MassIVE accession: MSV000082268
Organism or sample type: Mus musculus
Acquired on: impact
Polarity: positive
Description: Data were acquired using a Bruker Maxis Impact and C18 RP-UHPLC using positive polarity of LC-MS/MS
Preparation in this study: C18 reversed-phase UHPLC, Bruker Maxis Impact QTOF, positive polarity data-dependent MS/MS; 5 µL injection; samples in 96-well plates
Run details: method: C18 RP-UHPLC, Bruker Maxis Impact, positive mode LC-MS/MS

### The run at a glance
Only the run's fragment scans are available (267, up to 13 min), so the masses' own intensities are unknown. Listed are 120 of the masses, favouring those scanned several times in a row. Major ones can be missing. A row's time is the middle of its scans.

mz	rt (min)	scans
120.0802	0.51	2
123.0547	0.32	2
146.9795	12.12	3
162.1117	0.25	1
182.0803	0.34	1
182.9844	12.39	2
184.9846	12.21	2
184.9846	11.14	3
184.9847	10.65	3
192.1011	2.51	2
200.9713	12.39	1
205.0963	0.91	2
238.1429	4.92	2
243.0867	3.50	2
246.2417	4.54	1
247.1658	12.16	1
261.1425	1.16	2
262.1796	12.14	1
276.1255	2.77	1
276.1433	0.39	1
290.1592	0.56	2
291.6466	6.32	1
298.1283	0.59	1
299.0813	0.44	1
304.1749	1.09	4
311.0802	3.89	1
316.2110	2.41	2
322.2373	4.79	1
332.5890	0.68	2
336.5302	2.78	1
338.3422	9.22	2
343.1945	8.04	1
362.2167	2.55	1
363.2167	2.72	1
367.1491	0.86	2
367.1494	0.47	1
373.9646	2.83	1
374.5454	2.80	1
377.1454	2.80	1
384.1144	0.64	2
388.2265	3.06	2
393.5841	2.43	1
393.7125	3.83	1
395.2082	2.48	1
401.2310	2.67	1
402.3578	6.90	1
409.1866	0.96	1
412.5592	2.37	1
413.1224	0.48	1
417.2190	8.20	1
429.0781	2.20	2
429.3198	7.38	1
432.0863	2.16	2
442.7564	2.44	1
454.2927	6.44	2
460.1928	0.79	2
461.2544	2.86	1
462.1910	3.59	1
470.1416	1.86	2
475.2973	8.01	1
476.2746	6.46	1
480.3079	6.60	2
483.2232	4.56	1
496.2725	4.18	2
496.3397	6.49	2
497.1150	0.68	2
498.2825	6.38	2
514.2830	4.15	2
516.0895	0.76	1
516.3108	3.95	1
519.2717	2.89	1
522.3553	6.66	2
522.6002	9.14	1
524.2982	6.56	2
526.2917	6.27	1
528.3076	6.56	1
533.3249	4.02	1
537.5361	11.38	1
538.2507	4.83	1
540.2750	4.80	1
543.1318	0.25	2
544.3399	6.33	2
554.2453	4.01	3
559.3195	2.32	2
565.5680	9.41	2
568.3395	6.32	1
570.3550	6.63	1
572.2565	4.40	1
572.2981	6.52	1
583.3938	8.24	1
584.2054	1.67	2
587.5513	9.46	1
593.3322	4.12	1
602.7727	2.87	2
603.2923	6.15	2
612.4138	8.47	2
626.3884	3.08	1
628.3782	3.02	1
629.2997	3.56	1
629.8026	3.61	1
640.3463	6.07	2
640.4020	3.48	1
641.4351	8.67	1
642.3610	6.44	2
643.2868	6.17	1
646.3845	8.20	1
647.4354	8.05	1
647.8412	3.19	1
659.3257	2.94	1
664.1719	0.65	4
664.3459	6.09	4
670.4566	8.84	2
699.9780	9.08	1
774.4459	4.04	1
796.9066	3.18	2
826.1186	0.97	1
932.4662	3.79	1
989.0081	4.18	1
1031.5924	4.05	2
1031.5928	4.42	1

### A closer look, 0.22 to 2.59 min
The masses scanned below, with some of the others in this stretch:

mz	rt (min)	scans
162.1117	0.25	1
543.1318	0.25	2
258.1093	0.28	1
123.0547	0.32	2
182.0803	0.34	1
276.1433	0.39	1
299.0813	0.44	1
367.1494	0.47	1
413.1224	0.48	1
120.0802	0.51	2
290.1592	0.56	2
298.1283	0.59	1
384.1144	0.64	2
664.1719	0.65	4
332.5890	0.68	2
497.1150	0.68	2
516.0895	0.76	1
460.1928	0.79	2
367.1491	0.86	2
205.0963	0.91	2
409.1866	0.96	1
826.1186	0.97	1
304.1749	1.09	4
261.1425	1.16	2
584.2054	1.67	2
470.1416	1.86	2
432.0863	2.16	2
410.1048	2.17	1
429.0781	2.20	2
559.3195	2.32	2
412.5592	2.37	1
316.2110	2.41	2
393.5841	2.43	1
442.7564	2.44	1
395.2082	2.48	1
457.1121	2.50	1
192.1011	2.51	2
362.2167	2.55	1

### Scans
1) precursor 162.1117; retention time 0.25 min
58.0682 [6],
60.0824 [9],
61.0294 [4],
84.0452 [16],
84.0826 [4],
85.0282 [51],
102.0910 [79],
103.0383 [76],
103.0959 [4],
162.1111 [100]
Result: Assigned ions: 103.0383 C4H7O3+, 102.0910 C5H12NO+, 85.0282 C4H5O2+. The ion is C7H16NO3+.

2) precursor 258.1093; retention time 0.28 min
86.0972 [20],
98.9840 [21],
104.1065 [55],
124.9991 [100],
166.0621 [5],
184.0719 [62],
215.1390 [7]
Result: Fragments: 184.0719 C5H15NO4P+, 124.9991 C2H6O4P+, 104.1065 C5H14NO+, 98.9840 H4O4P+. [M+H]+, C8H20NO6P, C[N+](C)(C)CCOP(=O)([O-])OCC(O)CO, Glycero-3-phosphocholine [level 2] Alternative with the same formula: LPE O-3:0 (CCCOCC(O)COP(=O)(O)OCCN).

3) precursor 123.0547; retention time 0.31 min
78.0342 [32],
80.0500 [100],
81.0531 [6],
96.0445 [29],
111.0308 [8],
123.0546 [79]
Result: Assigned ions: 96.0445 C5H6NO+, 80.0500 C5H6N+, 78.0342 C5H4N+. C6H6N2O, seen as [M+H]+; assigned to Nicotinamide, NC(=O)c1cccnc1.
Ranked candidates for C6H6N2O [M+H]+:
- 91% Nicotinamide, NC(=O)c1cccnc1
- 9% none of these

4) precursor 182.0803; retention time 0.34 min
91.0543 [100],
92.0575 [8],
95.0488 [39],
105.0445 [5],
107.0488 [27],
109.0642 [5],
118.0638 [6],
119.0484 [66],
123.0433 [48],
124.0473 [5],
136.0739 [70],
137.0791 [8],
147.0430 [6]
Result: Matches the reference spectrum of Tyrosine. Formula C9H11NO3, ion [M+H]+, structure NC(Cc1ccc(O)cc1)C(=O)O. The isomer 3-Hydroxyphenylalanine (NC(Cc1cccc(O)c1)C(=O)O) fits about as well.

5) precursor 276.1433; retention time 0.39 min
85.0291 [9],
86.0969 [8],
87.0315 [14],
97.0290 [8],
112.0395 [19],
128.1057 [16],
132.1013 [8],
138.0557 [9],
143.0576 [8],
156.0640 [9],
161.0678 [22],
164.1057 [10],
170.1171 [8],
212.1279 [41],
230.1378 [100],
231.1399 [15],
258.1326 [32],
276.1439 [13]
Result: Peaks explained: 258.1326 C12H20NO5+, 230.1378 C11H20NO4+, 212.1279 C11H18NO3+, 164.1057 C10H14NO+, 128.1057 C7H14NO+, 112.0395 C5H6NO2+. The ion is C12H22NO6+.

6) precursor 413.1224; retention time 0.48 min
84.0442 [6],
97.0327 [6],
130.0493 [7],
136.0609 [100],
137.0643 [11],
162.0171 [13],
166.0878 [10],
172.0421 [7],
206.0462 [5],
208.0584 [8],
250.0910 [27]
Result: Fragments: 172.0421 C7H10NO2S+, 130.0493 C5H8NO3+. Ion C15H21N6O6S+, likely [M+H]+ of C15H20N6O6S; structure open.
Ranked candidates for C15H20N6O6S [M+H]+:
- 22% CC(=O)NC(CSCC1OC(n2cnc3c(N)ncnc32)C(O)C1O)C(=O)O (in silico)
- 78% none of these

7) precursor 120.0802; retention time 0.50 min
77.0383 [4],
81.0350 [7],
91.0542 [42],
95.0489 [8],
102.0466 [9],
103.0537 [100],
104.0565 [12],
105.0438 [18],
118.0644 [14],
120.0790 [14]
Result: Assigned product ions: 103.0537 C8H7+, 91.0542 C7H7+, 77.0383 C6H5+. The ion is C8H10N+.

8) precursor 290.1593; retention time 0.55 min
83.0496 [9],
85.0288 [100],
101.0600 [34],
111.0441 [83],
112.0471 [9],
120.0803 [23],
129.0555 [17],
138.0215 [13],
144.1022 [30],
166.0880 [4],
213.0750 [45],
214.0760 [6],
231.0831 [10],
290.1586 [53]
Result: acylcarnitine; CAR 6:1;O2; C13H23NO6; [M+H]+. Only the carbons, unsaturation and extra oxygens of the chain are known.

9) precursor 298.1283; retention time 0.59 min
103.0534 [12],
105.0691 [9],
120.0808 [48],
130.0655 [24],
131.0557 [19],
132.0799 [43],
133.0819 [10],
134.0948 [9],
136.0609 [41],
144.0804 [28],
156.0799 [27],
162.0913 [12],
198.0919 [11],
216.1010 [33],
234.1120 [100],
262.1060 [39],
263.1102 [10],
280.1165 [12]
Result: Fragment formulas: 234.1120 C13H16NO3+, 136.0609 C4H10NO4+, 132.0799 C9H10N+, 120.0808 C8H10N+. Ion C14H20NO6+, likely [M+H]+ of C14H19NO6; structure open.
Ranked candidates for C14H19NO6 [M+H]+:
- 38% O=C(O)C(Cc1ccccc1)NCC1(O)OCC(O)C1O
- 3% O=CC(O)C(O)C(O)CNC(Cc1ccccc1)C(=O)O (in silico)
- 59% none of these

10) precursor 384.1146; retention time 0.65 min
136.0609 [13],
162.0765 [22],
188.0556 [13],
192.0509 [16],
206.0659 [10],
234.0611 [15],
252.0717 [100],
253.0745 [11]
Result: C14H17N5O8, seen as [M+H]+. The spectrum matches S-N6-succinyladenosine, O=C(O)CC(Nc1ncnc2c1ncn2C1OC(CO)C(O)C1O)C(=O)O (MSI level 2).

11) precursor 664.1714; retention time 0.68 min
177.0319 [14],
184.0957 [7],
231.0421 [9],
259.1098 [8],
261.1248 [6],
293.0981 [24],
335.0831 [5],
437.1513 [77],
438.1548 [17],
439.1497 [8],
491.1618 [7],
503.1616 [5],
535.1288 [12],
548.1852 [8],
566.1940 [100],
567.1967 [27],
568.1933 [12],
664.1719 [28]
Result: Neutral losses: H3PO4 to 566.1940, C5H7NO3 to 535.1288. No confident formula. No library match.

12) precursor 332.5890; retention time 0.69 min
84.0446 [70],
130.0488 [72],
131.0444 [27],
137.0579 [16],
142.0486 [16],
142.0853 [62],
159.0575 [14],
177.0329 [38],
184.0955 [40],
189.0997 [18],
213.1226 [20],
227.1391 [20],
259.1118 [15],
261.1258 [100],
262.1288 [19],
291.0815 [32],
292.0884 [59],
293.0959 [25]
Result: By mass alone: 130.0488 C5H8NO3+, 84.0446 C4H6NO+. No confident formula. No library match.

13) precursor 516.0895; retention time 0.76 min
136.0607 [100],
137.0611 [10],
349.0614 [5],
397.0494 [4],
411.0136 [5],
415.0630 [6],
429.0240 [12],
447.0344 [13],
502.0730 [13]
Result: [M+H]+ of C14H23N5O12P2; best candidate, uncertain: CC(O)C(O)COP(=O)(O)OP(=O)(O)OCC1OC(n2cnc3c(N)ncnc32)C(O)C1O.
Ranked candidates for C14H23N5O12P2 [M+H]+:
- 50% CC(O)C(O)COP(=O)(O)OP(=O)(O)OCC1OC(n2cnc3c(N)ncnc32)C(O)C1O
- 50% none of these

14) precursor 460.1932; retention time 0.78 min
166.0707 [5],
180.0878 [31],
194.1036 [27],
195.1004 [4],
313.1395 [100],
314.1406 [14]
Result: C20H25N7O6, seen as [M+H]+; assigned to 5-methyltetrahydrofolic acid, CN1c2c(nc(N)[nH]c2=O)NCC1CNc1ccc(C(=O)NC(CCC(=O)O)C(=O)O)cc1.
Ranked candidates for C20H25N7O6 [M+H]+:
- 96% 5-methyltetrahydrofolic acid, CN1c2c(nc(N)[nH]c2=O)NCC1CNc1ccc(C(=O)NC(CCC(=O)O)C(=O)O)cc1
- 4% none of these

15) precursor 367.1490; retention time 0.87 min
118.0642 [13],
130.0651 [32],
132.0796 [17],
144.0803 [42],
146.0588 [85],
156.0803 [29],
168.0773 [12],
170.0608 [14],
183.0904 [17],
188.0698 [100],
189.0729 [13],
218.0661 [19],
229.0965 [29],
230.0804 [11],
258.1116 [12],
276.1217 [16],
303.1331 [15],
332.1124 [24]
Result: Peaks explained: 188.0698 C11H10NO2+, 146.0588 C9H8NO+. Level 3: C17H22N2O7 | [M+H]+ | 1-beta-D-Glucopyranosyl-L-tryptophan or isomer | NC(Cc1cn(C2OC(CO)C(O)C(O)C2O)c2ccccc12)C(=O)O

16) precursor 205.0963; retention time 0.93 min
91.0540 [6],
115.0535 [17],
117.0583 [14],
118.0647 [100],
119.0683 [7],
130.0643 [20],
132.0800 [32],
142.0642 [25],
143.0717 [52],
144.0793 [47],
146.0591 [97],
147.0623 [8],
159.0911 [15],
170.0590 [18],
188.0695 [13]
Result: Assigned ions: 146.0591 C9H8NO+, 144.0793 C10H10N+, 118.0647 C8H8N+. C11H12N2O2, seen as [M+H]+. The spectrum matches Tryptophan, NC(Cc1c[nH]c2ccccc12)C(=O)O (MSI level 2).

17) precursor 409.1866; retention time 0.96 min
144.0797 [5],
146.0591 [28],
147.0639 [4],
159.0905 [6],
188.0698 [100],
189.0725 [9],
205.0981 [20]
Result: Comes out with scan 16, and together they fit one molecule, C11H12N2O2, as [M+H]+ there and [2M+H]+ here. The ion is then C22H25N4O4+.

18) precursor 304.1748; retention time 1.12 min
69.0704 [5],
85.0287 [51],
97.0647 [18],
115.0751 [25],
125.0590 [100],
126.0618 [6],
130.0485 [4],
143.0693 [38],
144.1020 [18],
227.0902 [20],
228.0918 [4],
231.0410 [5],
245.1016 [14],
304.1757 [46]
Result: [M+H]+ of CAR 7:1;O2, C14H25NO6 (rule-based lipid annotation).

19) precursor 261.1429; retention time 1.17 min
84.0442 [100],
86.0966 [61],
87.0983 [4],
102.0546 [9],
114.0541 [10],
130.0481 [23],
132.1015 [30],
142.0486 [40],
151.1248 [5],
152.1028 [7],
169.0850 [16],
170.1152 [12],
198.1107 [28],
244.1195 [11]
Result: Fragments: 142.0486 C6H8NO3+, 86.0966 C5H12N+, 84.0442 C4H6NO+. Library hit: gamma-Glutamylleucine; C11H20N2O5; [M+H]+; CC(C)CC(NC(=O)CCC(N)C(=O)O)C(=O)O. Regioisomers cannot be ruled out by MS2.

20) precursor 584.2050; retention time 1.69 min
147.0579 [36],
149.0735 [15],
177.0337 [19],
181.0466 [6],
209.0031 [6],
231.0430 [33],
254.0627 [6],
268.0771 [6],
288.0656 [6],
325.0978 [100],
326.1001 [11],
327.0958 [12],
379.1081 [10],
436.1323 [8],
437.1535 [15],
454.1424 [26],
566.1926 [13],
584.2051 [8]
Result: Neutral losses: H2O to 566.1926. Best ion formula, uncertain: C21H38N5O10S2+.

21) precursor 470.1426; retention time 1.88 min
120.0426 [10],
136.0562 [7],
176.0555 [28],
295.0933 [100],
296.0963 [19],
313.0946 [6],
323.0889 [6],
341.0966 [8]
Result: Ion C20H20N7O7+, likely [M+H]+ of C20H19N7O7; structure open.
Ranked candidates for C20H19N7O7 [M+H]+:
- 45% N=c1nc(O)c2nc(CN(C=O)c3ccc(C(=O)NC(CCC(=O)O)C(=O)O)cc3)cnc2[nH]1
- 55% none of these

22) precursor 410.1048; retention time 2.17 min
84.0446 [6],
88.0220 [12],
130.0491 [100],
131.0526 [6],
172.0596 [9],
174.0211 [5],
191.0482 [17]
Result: Ion C14H24N3O7S2+, likely [M+H]+ of C14H23N3O7S2; structure open.
Ranked candidates for C14H23N3O7S2 [M+H]+:
- 21% CSCSCC(NC(=O)CCC(NC(C)=O)C(=O)O)C(=O)NCC(=O)O (in silico)
- 8% CSCSCC(NC(=O)C(CCC(=O)O)NC(C)=O)C(=O)NCC(=O)O
- 71% none of these

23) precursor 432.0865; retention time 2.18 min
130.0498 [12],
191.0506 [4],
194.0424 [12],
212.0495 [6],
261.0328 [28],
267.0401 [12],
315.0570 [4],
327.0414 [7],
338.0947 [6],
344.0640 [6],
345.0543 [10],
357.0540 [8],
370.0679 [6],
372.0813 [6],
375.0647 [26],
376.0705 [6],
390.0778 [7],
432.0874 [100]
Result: Elutes with scan 22, and together they fit one molecule, C14H23N3O7S2, as [M+H]+ there and [M+Na]+ here. So this ion is probably C14H23N3NaO7S2+.
Ranked candidates for C14H23N3O7S2 [M+Na]+:
- 20% CCSSCC(NC(=O)CCC(NC(C)=O)C(=O)O)C(=O)NCC(=O)O (in silico)
- 80% none of these

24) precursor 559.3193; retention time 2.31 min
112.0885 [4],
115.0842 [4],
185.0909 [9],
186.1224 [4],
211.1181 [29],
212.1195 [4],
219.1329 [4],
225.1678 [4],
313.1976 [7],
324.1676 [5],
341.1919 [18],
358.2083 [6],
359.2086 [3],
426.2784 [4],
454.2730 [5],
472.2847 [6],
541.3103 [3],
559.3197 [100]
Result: Ion C23H43N8O8+, likely [M+H]+ of C23H42N8O8; structure open.

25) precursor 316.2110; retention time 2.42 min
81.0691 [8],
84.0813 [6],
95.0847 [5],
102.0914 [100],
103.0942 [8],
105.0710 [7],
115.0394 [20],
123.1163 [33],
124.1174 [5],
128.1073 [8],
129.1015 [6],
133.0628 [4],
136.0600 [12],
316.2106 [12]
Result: Ion C16H30NO5+, likely [M+H]+ of C16H29NO5; structure open.
Ranked candidates for C16H29NO5 [M+H]+:
- 11% COC(=O)CCC(=O)OCCN1C(C)(C)CC(O)CC1(C)C
- 3% CC1(C)CC(OC(=O)CCCC(=O)O)CC(C)(C)N1CCO (in silico)
- 3% COC(=O)CCC(=O)OC1CC(C)(C)N(CCO)C(C)(C)C1 (in silico)
- 83% none of these

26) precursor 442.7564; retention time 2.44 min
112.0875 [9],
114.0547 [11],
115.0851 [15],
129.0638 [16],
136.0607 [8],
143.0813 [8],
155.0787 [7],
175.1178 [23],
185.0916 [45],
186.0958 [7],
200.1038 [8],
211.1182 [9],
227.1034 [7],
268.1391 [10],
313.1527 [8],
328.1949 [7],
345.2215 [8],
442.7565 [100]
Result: By mass alone: 114.0547 C5H8NO2+. No confident formula. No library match.

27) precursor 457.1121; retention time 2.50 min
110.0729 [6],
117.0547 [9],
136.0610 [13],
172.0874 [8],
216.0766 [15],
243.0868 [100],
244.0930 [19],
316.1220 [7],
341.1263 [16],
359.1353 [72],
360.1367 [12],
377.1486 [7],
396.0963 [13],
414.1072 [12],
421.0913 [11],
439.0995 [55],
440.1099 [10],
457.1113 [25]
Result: Peaks explained: 439.0995 C17H20N4O8P+, 396.0963 C16H19N3O7P+, 359.1353 C17H19N4O5+, 341.1263 C15H22N2O5P+. Formula C17H21N4O9P, ion [M+H]+. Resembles flavin mononucleotide (Cc1cc2nc3c(=O)[nH]c(=O)nc-3n(CC(O)C(O)C(O)COP(=O)(O)O)c2cc1C) but not peak for peak; possibly an isomer.

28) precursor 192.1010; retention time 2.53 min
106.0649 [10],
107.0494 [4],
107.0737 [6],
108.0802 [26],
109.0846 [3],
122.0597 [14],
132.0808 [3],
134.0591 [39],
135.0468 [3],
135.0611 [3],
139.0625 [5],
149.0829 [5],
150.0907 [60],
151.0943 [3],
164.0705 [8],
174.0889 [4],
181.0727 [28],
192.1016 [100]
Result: The ion is C11H14NO2+.

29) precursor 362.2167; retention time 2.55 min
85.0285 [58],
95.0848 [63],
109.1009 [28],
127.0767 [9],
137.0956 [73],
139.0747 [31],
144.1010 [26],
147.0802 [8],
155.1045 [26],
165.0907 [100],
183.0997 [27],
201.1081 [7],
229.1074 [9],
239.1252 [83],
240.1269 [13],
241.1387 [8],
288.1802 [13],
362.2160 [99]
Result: Peaks explained: 165.0907 C10H13O2+, 139.0747 C8H11O2+, 137.0956 C9H13O+, 109.1009 C8H13+, 95.0848 C7H11+, 85.0285 C4H5O2+. [M+H]+ of CAR 10:1;O3, C17H31NO7.

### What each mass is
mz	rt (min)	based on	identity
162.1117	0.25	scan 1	C7H16NO3+
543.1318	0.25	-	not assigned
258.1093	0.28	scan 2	putatively Glycero-3-phosphocholine or an isomer, C8H20NO6P [M+H]+
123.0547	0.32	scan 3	Nicotinamide, C6H6N2O [M+H]+
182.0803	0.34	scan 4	putatively Tyrosine or an isomer, C9H11NO3 [M+H]+
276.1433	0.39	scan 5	C12H22NO6+
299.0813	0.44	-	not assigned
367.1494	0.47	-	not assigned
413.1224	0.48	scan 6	probably C15H20N6O6S [M+H]+
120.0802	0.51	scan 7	C8H10N+
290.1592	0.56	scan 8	CAR 6:1;O2, C13H23NO6 [M+H]+
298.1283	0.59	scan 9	probably C14H19NO6 [M+H]+
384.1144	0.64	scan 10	putatively S-N6-succinyladenosine, C14H17N5O8 [M+H]+
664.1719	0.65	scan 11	not assigned
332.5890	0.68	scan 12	not assigned
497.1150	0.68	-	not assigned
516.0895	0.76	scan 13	tentatively CC(O)C(O)COP(=O)(O)OP(=O)(O)OCC1OC(n2cnc3c(N)ncnc32)C(O)C1O, C14H23N5O12P2 [M+H]+
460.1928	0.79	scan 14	5-methyltetrahydrofolic acid, C20H25N7O6 [M+H]+
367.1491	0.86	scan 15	tentatively 1-beta-D-Glucopyranosyl-L-tryptophan or an isomer, C17H22N2O7 [M+H]+
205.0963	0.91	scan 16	putatively Tryptophan, C11H12N2O2 [M+H]+
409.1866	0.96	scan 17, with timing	probably [2M+H]+ of the molecule that gives 205.0963 (putatively Tryptophan)
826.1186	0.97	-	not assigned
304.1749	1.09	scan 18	CAR 7:1;O2, C14H25NO6 [M+H]+
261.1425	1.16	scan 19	putatively gamma-Glutamylleucine or an isomer, C11H20N2O5 [M+H]+
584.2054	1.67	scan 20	tentatively C21H38N5O10S2+
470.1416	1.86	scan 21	probably C20H19N7O7 [M+H]+
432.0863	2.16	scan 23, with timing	probably [M+Na]+ of the molecule that gives 410.1048 (C14H23N3O7S2)
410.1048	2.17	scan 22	probably C14H23N3O7S2 [M+H]+
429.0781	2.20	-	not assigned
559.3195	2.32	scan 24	probably C23H42N8O8 [M+H]+
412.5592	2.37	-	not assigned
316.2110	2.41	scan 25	probably C16H29NO5 [M+H]+
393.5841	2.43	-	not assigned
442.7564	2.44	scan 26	not assigned
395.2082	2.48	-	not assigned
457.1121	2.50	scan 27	tentatively flavin mononucleotide or an isomer, C17H21N4O9P [M+H]+
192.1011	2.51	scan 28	C11H14NO2+
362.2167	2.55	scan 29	CAR 10:1;O3, C17H31NO7 [M+H]+

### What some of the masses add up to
- At 0.91 min, 2 masses probably come from one molecule, putatively Tryptophan (C11H12N2O2): 205.0963 [M+H]+ and 409.1866 [2M+H]+.
- At 2.17 min, 2 masses probably come from one molecule, C14H23N3O7S2: 410.1048 [M+H]+ and 432.0863 [M+Na]+.